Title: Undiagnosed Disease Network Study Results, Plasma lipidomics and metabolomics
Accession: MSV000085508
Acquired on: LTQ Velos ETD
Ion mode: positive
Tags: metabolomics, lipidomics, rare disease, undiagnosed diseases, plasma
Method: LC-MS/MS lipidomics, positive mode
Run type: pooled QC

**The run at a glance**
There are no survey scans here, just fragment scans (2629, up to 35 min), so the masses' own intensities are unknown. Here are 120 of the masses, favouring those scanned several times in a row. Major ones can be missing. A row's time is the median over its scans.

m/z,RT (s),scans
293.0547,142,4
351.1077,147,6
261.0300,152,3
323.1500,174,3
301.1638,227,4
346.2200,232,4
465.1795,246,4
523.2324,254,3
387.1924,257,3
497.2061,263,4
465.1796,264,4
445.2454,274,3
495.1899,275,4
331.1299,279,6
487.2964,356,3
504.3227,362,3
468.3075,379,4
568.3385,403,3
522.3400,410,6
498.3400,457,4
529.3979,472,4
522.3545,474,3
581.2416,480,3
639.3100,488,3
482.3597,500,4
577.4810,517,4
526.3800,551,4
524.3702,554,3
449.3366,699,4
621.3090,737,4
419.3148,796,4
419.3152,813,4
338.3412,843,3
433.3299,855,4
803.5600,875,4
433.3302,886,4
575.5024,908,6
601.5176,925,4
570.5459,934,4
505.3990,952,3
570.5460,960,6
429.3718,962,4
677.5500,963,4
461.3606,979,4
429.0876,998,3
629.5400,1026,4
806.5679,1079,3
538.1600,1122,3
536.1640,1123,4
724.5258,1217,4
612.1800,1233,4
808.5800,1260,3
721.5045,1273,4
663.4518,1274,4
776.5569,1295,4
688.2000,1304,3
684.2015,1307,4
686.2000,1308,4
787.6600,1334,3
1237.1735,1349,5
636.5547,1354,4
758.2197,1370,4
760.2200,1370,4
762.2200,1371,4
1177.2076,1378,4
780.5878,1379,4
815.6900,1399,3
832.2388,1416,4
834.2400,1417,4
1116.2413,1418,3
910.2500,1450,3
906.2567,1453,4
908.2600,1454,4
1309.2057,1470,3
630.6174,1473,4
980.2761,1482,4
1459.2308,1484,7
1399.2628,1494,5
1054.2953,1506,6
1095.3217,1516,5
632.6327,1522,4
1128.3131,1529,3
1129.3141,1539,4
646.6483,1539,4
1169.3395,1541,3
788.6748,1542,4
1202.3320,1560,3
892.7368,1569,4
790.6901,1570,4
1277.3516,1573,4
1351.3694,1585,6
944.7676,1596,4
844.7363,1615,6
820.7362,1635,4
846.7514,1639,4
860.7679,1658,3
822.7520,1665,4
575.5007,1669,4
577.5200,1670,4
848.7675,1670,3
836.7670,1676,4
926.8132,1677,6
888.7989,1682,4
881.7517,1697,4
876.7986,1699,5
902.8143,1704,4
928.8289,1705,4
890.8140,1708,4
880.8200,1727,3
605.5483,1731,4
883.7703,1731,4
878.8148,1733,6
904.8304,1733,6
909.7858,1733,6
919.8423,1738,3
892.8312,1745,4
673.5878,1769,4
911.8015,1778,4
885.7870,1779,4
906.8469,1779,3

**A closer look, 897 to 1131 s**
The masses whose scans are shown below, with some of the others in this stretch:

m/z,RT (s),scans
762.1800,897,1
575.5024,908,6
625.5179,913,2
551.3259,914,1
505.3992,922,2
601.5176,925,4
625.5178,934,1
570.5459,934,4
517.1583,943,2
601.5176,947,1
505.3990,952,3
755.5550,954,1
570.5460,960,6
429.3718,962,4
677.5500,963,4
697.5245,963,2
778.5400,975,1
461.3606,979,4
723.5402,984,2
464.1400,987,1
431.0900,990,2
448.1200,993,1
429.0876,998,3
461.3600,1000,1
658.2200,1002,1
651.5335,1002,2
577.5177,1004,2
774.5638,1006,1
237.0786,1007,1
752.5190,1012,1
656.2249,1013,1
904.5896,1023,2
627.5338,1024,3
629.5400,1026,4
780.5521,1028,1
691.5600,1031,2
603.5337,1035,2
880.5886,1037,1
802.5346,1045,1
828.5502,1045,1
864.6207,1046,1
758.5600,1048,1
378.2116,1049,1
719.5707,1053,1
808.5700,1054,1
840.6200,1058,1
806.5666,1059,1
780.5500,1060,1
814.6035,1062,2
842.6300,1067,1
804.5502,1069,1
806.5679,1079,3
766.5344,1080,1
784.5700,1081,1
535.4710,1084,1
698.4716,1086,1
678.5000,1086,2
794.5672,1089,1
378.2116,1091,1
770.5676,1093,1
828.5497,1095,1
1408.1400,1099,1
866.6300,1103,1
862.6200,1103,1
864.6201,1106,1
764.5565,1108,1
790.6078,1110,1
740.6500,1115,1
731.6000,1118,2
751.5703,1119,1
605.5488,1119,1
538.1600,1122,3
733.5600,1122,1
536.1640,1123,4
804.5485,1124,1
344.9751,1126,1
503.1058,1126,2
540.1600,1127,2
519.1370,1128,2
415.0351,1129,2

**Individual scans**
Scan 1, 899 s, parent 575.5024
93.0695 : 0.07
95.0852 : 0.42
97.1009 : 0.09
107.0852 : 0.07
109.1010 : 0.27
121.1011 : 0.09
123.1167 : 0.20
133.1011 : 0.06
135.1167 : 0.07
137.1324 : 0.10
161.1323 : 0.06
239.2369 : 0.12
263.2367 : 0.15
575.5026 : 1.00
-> Ion formula C37H67O4+; adduct and structure open. Likely class: Glycerolipids.
Peaks:
93.0695 C7H9+
95.0852 C7H11+
97.1009 C7H13+
107.0852 C8H11+
109.1010 C8H13+
121.1011 C9H13+
123.1167 C9H15+
133.1011 C10H13+
135.1167 C10H15+
137.1324 C10H17+
161.1323 C12H17+
239.2369 C16H31O+
263.2367 C18H31O+
575.5026 C37H67O4+ (precursor)

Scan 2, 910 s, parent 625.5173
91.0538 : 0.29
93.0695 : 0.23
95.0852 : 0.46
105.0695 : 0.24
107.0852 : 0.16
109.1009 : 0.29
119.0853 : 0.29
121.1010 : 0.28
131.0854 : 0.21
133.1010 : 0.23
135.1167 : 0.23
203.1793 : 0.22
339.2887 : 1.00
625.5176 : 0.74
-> Likely formula C41H70O5 ([M+H-H2O]+, ion C41H69O4+). Likely class: Glycerolipids.
Peaks:
91.0538 C7H7+
93.0695 C7H9+
95.0852 C7H11+
105.0695 C8H9+
107.0852 C8H11+
109.1009 C8H13+
119.0853 C9H11+
121.1010 C9H13+
131.0854 C10H11+
133.1010 C10H13+
135.1167 C10H15+
203.1793 C15H23+
339.2887 C21H39O3+
625.5176 C41H69O4+ (precursor)

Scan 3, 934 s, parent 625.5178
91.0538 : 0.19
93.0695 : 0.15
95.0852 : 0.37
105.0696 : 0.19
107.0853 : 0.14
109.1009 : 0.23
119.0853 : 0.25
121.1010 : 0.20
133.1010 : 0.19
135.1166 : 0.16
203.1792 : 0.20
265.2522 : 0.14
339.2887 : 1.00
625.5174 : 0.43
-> Likely formula C41H70O5 ([M+H-H2O]+, ion C41H69O4+). Likely class: Glycerolipids.
Peaks:
91.0538 C7H7+
93.0695 C7H9+
95.0852 C7H11+
105.0696 C8H9+
107.0853 C8H11+
109.1009 C8H13+
119.0853 C9H11+
121.1010 C9H13+
133.1010 C10H13+
135.1166 C10H15+
203.1792 C15H23+
265.2522 C18H33O+
339.2887 C21H39O3+
625.5174 C41H69O4+ (precursor)

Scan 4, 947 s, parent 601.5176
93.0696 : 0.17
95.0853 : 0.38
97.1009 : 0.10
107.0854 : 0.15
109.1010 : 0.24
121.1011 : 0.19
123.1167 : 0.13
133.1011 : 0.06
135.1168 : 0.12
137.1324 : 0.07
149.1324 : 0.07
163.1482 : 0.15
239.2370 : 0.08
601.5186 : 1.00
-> Likely formula C39H70O5 ([M+H-H2O]+, ion C39H69O4+).
Peaks:
93.0696 C7H9+
95.0853 C7H11+
97.1009 C7H13+
107.0854 C8H11+
109.1010 C8H13+
121.1011 C9H13+
123.1167 C9H15+
133.1011 C10H13+
135.1168 C10H15+
137.1324 C10H17+
149.1324 C11H17+
163.1482 C12H19+
239.2370 C16H31O+
601.5186 C39H69O4+ (precursor)

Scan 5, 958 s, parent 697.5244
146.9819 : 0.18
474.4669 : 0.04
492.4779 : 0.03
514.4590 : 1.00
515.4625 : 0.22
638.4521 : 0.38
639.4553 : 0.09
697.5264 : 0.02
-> [M+Na]+ of SM 32:1;O2, C37H75N2O6P.
Peaks:
146.9819 C2H5NaO4P+
638.4521 C34H66NNaO6P+ loss of C3H9N
697.5264 C37H75N2NaO6P+ (precursor)

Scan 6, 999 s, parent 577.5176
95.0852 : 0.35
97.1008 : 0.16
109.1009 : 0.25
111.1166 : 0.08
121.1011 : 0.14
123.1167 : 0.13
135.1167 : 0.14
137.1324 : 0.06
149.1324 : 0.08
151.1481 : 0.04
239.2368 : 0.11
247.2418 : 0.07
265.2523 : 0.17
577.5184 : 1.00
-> Ion formula C37H69O4+; adduct and structure open.
Peaks:
95.0852 C7H11+
97.1008 C7H13+
109.1009 C8H13+
111.1166 C8H15+
121.1011 C9H13+
123.1167 C9H15+
135.1167 C10H15+
137.1324 C10H17+
149.1324 C11H17+
151.1481 C11H19+
239.2368 C16H31O+
247.2418 C18H31+
265.2523 C18H33O+
577.5184 C37H69O4+ (precursor)

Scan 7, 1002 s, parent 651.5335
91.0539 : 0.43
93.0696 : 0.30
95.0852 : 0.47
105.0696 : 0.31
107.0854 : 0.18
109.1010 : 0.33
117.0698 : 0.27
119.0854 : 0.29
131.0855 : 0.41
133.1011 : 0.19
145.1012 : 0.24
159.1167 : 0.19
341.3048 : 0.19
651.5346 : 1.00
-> Likely formula C43H72O5 ([M+H-H2O]+, ion C43H71O4+). Likely class: Glycerolipids.
Peaks:
91.0539 C7H7+
93.0696 C7H9+
95.0852 C7H11+
105.0696 C8H9+
107.0854 C8H11+
109.1010 C8H13+
117.0698 C9H9+
119.0854 C9H11+
131.0855 C10H11+
133.1011 C10H13+
145.1012 C11H13+
159.1167 C12H15+
341.3048 C21H41O3+
651.5346 C43H71O4+ (precursor)

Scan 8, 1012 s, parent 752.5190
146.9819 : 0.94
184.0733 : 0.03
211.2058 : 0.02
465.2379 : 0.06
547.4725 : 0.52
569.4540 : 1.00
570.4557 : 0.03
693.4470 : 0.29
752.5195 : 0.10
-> Likely formula C40H76NO8P ([M+Na]+, ion C40H76NNaO8P+).
Peaks:
146.9819 C2H5NaO4P+
465.2379 C23H39NaO6P+
547.4725 C35H63O4+
693.4470 C37H67NaO8P+ loss of C3H9N
752.5195 C40H76NNaO8P+ (precursor)

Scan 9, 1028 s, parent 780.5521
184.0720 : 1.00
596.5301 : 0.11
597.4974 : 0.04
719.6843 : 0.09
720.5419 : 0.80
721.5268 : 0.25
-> [M+H]+ of PC 36:5, C44H78NO8P (rule-based lipid annotation). Sum composition; the individual chains are not resolved.
Peaks:
184.0720 C5H15NO4P+

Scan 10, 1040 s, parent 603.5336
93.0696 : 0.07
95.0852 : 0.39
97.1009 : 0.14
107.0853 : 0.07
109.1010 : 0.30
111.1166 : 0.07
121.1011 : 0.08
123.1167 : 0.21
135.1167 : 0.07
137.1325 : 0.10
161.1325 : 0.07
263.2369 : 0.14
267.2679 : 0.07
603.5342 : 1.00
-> Likely formula C39H72O5 ([M+H-H2O]+, ion C39H71O4+).
Peaks:
93.0696 C7H9+
95.0852 C7H11+
97.1009 C7H13+
107.0853 C8H11+
109.1010 C8H13+
111.1166 C8H15+
121.1011 C9H13+
123.1167 C9H15+
135.1167 C10H15+
137.1325 C10H17+
161.1325 C12H17+
263.2369 C18H31O+
267.2679 C18H35O+
603.5342 C39H71O4+ (precursor)

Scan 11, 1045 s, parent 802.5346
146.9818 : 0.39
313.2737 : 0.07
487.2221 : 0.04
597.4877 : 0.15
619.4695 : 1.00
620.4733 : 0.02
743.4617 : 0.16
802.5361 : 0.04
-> Likely formula C44H78NO8P ([M+Na]+, ion C44H78NNaO8P+).
Peaks:
146.9818 C2H5NaO4P+
313.2737 C19H37O3+
487.2221 C25H37NaO6P+
743.4617 C41H69NaO8P+ loss of C3H9N
802.5361 C44H78NNaO8P+ (precursor)

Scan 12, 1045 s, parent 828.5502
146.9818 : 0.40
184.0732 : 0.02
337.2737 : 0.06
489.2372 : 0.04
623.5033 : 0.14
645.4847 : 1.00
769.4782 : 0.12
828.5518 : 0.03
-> Likely formula C46H80NO8P ([M+Na]+, ion C46H80NNaO8P+). Likely class: Glycerophospholipids.
Peaks:
146.9818 C2H5NaO4P+
337.2737 C21H37O3+
769.4782 C43H71NaO8P+ loss of C3H9N
828.5518 C46H80NNaO8P+ (precursor)

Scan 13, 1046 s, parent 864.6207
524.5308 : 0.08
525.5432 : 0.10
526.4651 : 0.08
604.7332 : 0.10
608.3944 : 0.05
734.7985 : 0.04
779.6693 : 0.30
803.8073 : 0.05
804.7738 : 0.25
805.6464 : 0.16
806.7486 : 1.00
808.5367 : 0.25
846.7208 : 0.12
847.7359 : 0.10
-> Tentative composition C46H90NO11S+. A better scan would help confirm this. Much of the strong signal is not assigned to this ion.

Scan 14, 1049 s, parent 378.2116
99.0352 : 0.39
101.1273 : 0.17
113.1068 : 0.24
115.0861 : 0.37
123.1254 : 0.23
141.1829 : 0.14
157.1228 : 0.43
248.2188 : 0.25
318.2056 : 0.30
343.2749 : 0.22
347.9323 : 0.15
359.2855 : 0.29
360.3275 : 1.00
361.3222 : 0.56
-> Fragments with one fitting formula: 157.1228 C9H17O2+, 115.0861 C5H11N2O+, 113.1068 C6H13N2+. No formula scored well. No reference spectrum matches.

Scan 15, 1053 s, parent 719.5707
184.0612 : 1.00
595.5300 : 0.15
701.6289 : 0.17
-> Tentatively the lipid SM 34:1;O3 (C39H79N2O7P, [M+H]+). A better scan would help confirm this.

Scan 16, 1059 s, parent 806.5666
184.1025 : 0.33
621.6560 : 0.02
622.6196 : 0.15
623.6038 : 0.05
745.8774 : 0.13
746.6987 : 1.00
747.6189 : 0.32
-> Tentative composition C46H81NO8P+. Much of the strong signal is not assigned to this ion.

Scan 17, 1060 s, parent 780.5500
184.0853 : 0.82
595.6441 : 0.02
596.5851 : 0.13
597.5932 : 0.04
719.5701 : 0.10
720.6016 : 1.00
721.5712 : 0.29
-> Tentative composition C44H79NO8P+. Much of the strong signal is not assigned to this ion.

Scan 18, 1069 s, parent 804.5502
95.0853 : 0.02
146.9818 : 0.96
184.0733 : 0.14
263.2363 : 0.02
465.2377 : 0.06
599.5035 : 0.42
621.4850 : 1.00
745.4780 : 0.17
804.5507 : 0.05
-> Likely formula C44H80NO8P ([M+Na]+, ion C44H80NNaO8P+).
Peaks:
146.9818 C2H5NaO4P+
599.5035 C39H67O4+
745.4780 C41H71NaO8P+ loss of C3H9N
804.5507 C44H80NNaO8P+ (precursor)

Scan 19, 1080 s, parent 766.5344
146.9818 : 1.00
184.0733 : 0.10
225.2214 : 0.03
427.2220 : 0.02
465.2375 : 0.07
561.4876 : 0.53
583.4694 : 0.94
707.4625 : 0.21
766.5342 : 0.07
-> Likely formula C41H78NO8P ([M+Na]+, ion C41H78NNaO8P+).
Peaks:
146.9818 C2H5NaO4P+
465.2375 C23H39NaO6P+
561.4876 C36H65O4+
707.4625 C38H69NaO8P+ loss of C3H9N
766.5342 C41H78NNaO8P+ (precursor)

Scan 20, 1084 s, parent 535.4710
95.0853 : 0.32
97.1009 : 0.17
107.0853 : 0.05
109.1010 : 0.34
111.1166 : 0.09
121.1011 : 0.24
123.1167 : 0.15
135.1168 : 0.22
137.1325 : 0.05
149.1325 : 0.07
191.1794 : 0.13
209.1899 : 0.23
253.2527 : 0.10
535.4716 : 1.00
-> Ion formula C34H63O4+; adduct and structure open. Likely class: Glycerolipids.
Peaks:
95.0853 C7H11+
97.1009 C7H13+
107.0853 C8H11+
109.1010 C8H13+
111.1166 C8H15+
121.1011 C9H13+
123.1167 C9H15+
135.1168 C10H15+
137.1325 C10H17+
149.1325 C11H17+
191.1794 C14H23+
209.1899 C14H25O+
253.2527 C17H33O+
535.4716 C34H63O4+ (precursor)

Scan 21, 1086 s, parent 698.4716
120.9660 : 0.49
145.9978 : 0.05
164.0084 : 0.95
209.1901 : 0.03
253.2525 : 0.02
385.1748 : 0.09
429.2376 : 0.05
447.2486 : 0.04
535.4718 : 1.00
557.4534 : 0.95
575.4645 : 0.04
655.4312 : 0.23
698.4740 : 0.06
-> Likely formula C36H70NO8P ([M+Na]+, ion C36H70NNaO8P+). Likely class: Glycerophospholipids.
Peaks:
145.9978 C2H6NNaO3P+
164.0084 C2H8NNaO4P+
385.1748 C17H31NaO6P+
535.4718 C34H63O4+
557.4534 C34H62NaO4+
655.4312 C34H65NaO8P+ loss of C2H5N
698.4740 C36H70NNaO8P+ (precursor)

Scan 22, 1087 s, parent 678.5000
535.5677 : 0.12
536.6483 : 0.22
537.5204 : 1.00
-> Likely inorganic or metal-containing ion.

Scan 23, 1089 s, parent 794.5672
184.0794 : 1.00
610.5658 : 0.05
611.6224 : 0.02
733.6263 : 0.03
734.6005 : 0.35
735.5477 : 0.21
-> Tentative composition C45H81NO8P+. A better scan would help confirm this. Much of the strong signal is not assigned to this ion.

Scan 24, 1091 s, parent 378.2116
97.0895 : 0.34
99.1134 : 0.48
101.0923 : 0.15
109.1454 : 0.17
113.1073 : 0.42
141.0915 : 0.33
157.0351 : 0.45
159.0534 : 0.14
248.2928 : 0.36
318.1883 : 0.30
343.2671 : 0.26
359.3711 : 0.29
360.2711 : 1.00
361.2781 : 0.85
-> Fragments with one fitting formula: 141.0915 C8H13O2+, 113.1073 C6H13N2+. No formula scored well. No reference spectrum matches.

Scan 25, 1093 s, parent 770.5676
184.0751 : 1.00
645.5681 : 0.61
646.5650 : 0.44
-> Tentative composition C43H81NO8P+.
Peaks:
184.0751 C12H10NO+

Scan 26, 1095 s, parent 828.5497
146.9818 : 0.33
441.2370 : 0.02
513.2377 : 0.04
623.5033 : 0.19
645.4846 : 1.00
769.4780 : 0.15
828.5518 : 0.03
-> Likely formula C46H80NO8P ([M+Na]+, ion C46H80NNaO8P+).
Peaks:
146.9818 C2H5NaO4P+
513.2377 C27H39NaO6P+
769.4780 C43H71NaO8P+ loss of C3H9N
828.5518 C46H80NNaO8P+ (precursor)

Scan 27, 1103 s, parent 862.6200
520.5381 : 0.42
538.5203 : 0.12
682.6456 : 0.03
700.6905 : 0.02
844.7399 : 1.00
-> Ion formula C46H88NO13+; adduct and structure open. A better scan would help confirm this. Much of the strong signal is not assigned to this ion.

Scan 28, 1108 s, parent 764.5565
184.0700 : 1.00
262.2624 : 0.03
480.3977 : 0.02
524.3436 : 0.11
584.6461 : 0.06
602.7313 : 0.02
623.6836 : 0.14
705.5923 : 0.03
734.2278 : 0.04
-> Tentative composition C44H79NO7P+.

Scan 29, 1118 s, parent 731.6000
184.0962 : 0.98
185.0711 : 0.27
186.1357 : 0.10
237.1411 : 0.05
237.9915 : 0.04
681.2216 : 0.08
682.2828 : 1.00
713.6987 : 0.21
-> Tentative composition C41H84N2O6P+. A better scan would help confirm this.
Peaks:
184.0962 C9H14NO3+
185.0711 C11H9N2O+

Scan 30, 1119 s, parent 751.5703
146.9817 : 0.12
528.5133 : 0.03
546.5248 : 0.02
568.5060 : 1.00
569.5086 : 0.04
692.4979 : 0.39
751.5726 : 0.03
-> [M+Na]+ of SM 36:2;O2, C41H81N2O6P.
Peaks:
146.9817 C2H5NaO4P+
692.4979 C38H72NNaO6P+ loss of C3H9N
751.5726 C41H81N2NaO6P+ (precursor)

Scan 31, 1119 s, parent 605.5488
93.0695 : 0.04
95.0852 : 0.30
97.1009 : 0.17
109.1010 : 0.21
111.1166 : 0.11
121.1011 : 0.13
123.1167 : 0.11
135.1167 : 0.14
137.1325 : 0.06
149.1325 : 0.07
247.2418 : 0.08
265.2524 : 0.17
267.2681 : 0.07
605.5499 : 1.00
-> Likely formula C39H74O5 ([M+H-H2O]+, ion C39H73O4+).
Peaks:
93.0695 C7H9+
95.0852 C7H11+
97.1009 C7H13+
109.1010 C8H13+
111.1166 C8H15+
121.1011 C9H13+
123.1167 C9H15+
135.1167 C10H15+
137.1325 C10H17+
149.1325 C11H17+
247.2418 C18H31+
265.2524 C18H33O+
267.2681 C18H35O+
605.5499 C39H73O4+ (precursor)

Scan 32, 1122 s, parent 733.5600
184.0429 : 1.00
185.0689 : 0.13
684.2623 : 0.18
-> Tentative composition C41H79N2NaO5P+. This ion alone may not settle the call.

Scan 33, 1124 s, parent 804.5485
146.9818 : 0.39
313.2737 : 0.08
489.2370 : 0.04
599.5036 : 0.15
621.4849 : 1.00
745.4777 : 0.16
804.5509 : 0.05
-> Likely formula C44H80NO8P ([M+Na]+, ion C44H80NNaO8P+). Likely class: Glycerophospholipids.
Peaks:
146.9818 C2H5NaO4P+
313.2737 C19H37O3+
489.2370 C25H39NaO6P+
599.5036 C39H67O4+
745.4777 C41H71NaO8P+ loss of C3H9N
804.5509 C44H80NNaO8P+ (precursor)

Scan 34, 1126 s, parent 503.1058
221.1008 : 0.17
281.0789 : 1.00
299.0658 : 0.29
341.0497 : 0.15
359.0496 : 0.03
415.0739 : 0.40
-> Likely siloxane background ion. A better scan would help confirm this.

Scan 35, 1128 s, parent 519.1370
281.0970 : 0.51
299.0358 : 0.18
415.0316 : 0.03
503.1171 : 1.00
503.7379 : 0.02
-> Likely siloxane background ion. A better scan would help confirm this.

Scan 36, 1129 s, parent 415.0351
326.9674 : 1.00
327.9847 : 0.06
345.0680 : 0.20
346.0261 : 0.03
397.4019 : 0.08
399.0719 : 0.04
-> Likely inorganic or metal-containing ion. A better scan would help confirm this.

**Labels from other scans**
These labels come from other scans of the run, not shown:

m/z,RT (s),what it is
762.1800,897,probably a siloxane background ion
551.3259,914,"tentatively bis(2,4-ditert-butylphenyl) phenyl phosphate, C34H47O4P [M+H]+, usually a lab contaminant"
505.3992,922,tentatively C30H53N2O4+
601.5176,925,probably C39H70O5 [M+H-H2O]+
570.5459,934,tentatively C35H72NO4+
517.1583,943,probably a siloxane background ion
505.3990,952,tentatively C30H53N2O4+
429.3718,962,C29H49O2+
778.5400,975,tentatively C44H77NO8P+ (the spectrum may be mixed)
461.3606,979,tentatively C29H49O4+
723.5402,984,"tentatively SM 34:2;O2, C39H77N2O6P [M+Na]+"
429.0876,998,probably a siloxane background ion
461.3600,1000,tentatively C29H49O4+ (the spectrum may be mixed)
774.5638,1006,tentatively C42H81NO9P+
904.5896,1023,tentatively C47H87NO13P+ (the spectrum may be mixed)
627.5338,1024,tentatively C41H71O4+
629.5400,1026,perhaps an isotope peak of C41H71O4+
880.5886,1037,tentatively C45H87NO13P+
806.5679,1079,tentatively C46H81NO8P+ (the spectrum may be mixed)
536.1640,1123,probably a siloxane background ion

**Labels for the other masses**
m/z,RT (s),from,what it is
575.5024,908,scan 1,C37H67O4+
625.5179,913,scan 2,probably C41H70O5 [M+H-H2O]+
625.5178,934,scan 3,probably C41H70O5 [M+H-H2O]+
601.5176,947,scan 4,probably C39H70O5 [M+H-H2O]+
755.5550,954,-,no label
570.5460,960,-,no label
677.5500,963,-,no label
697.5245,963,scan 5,"SM 32:1;O2, C37H75N2O6P [M+Na]+"
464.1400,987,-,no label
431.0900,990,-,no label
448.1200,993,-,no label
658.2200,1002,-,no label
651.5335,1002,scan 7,probably C43H72O5 [M+H-H2O]+
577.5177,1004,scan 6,C37H69O4+
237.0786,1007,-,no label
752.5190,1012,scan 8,probably C40H76NO8P [M+Na]+
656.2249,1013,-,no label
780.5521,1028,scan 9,"PC 36:5, C44H78NO8P [M+H]+"
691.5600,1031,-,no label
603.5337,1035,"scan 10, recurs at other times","probably C39H72O5 [M+H-H2O]+ (perhaps background, or a peak's tail)"
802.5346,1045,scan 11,probably C44H78NO8P [M+Na]+
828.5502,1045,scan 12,probably C46H80NO8P [M+Na]+
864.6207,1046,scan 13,tentatively C46H90NO11S+ (the spectrum may be mixed)
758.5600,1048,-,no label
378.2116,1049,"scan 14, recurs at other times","no label (perhaps background, or a peak's tail)"
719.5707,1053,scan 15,"tentatively SM 34:1;O3, C39H79N2O7P [M+H]+"
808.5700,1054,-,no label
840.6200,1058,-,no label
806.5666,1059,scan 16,tentatively C46H81NO8P+ (the spectrum may be mixed)
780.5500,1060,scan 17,tentatively C44H79NO8P+ (the spectrum may be mixed)
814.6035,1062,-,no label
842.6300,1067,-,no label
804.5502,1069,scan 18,probably C44H80NO8P [M+Na]+
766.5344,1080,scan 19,probably C41H78NO8P [M+Na]+
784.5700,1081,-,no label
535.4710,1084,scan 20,C34H63O4+
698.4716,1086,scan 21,probably C36H70NO8P [M+Na]+
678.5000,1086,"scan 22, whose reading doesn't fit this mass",no label
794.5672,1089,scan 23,tentatively C45H81NO8P+ (the spectrum may be mixed)
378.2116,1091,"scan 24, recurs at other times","no label (perhaps background, or a peak's tail)"
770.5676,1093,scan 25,tentatively C43H81NO8P+
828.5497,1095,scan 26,probably C46H80NO8P [M+Na]+
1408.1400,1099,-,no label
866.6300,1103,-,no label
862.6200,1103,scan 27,probably C46H88NO13+ (the spectrum may be mixed)
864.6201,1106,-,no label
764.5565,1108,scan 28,tentatively C44H79NO7P+
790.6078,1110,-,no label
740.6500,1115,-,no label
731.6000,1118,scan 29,tentatively C41H84N2O6P+
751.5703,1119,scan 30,"SM 36:2;O2, C41H81N2O6P [M+Na]+"
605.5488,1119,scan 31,probably C39H74O5 [M+H-H2O]+
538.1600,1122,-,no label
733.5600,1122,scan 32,tentatively C41H79N2NaO5P+
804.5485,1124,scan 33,probably C44H80NO8P [M+Na]+
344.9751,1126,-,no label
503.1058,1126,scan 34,probably a siloxane background ion
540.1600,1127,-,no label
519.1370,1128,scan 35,probably a siloxane background ion
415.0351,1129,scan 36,probably an inorganic or metal-containing ion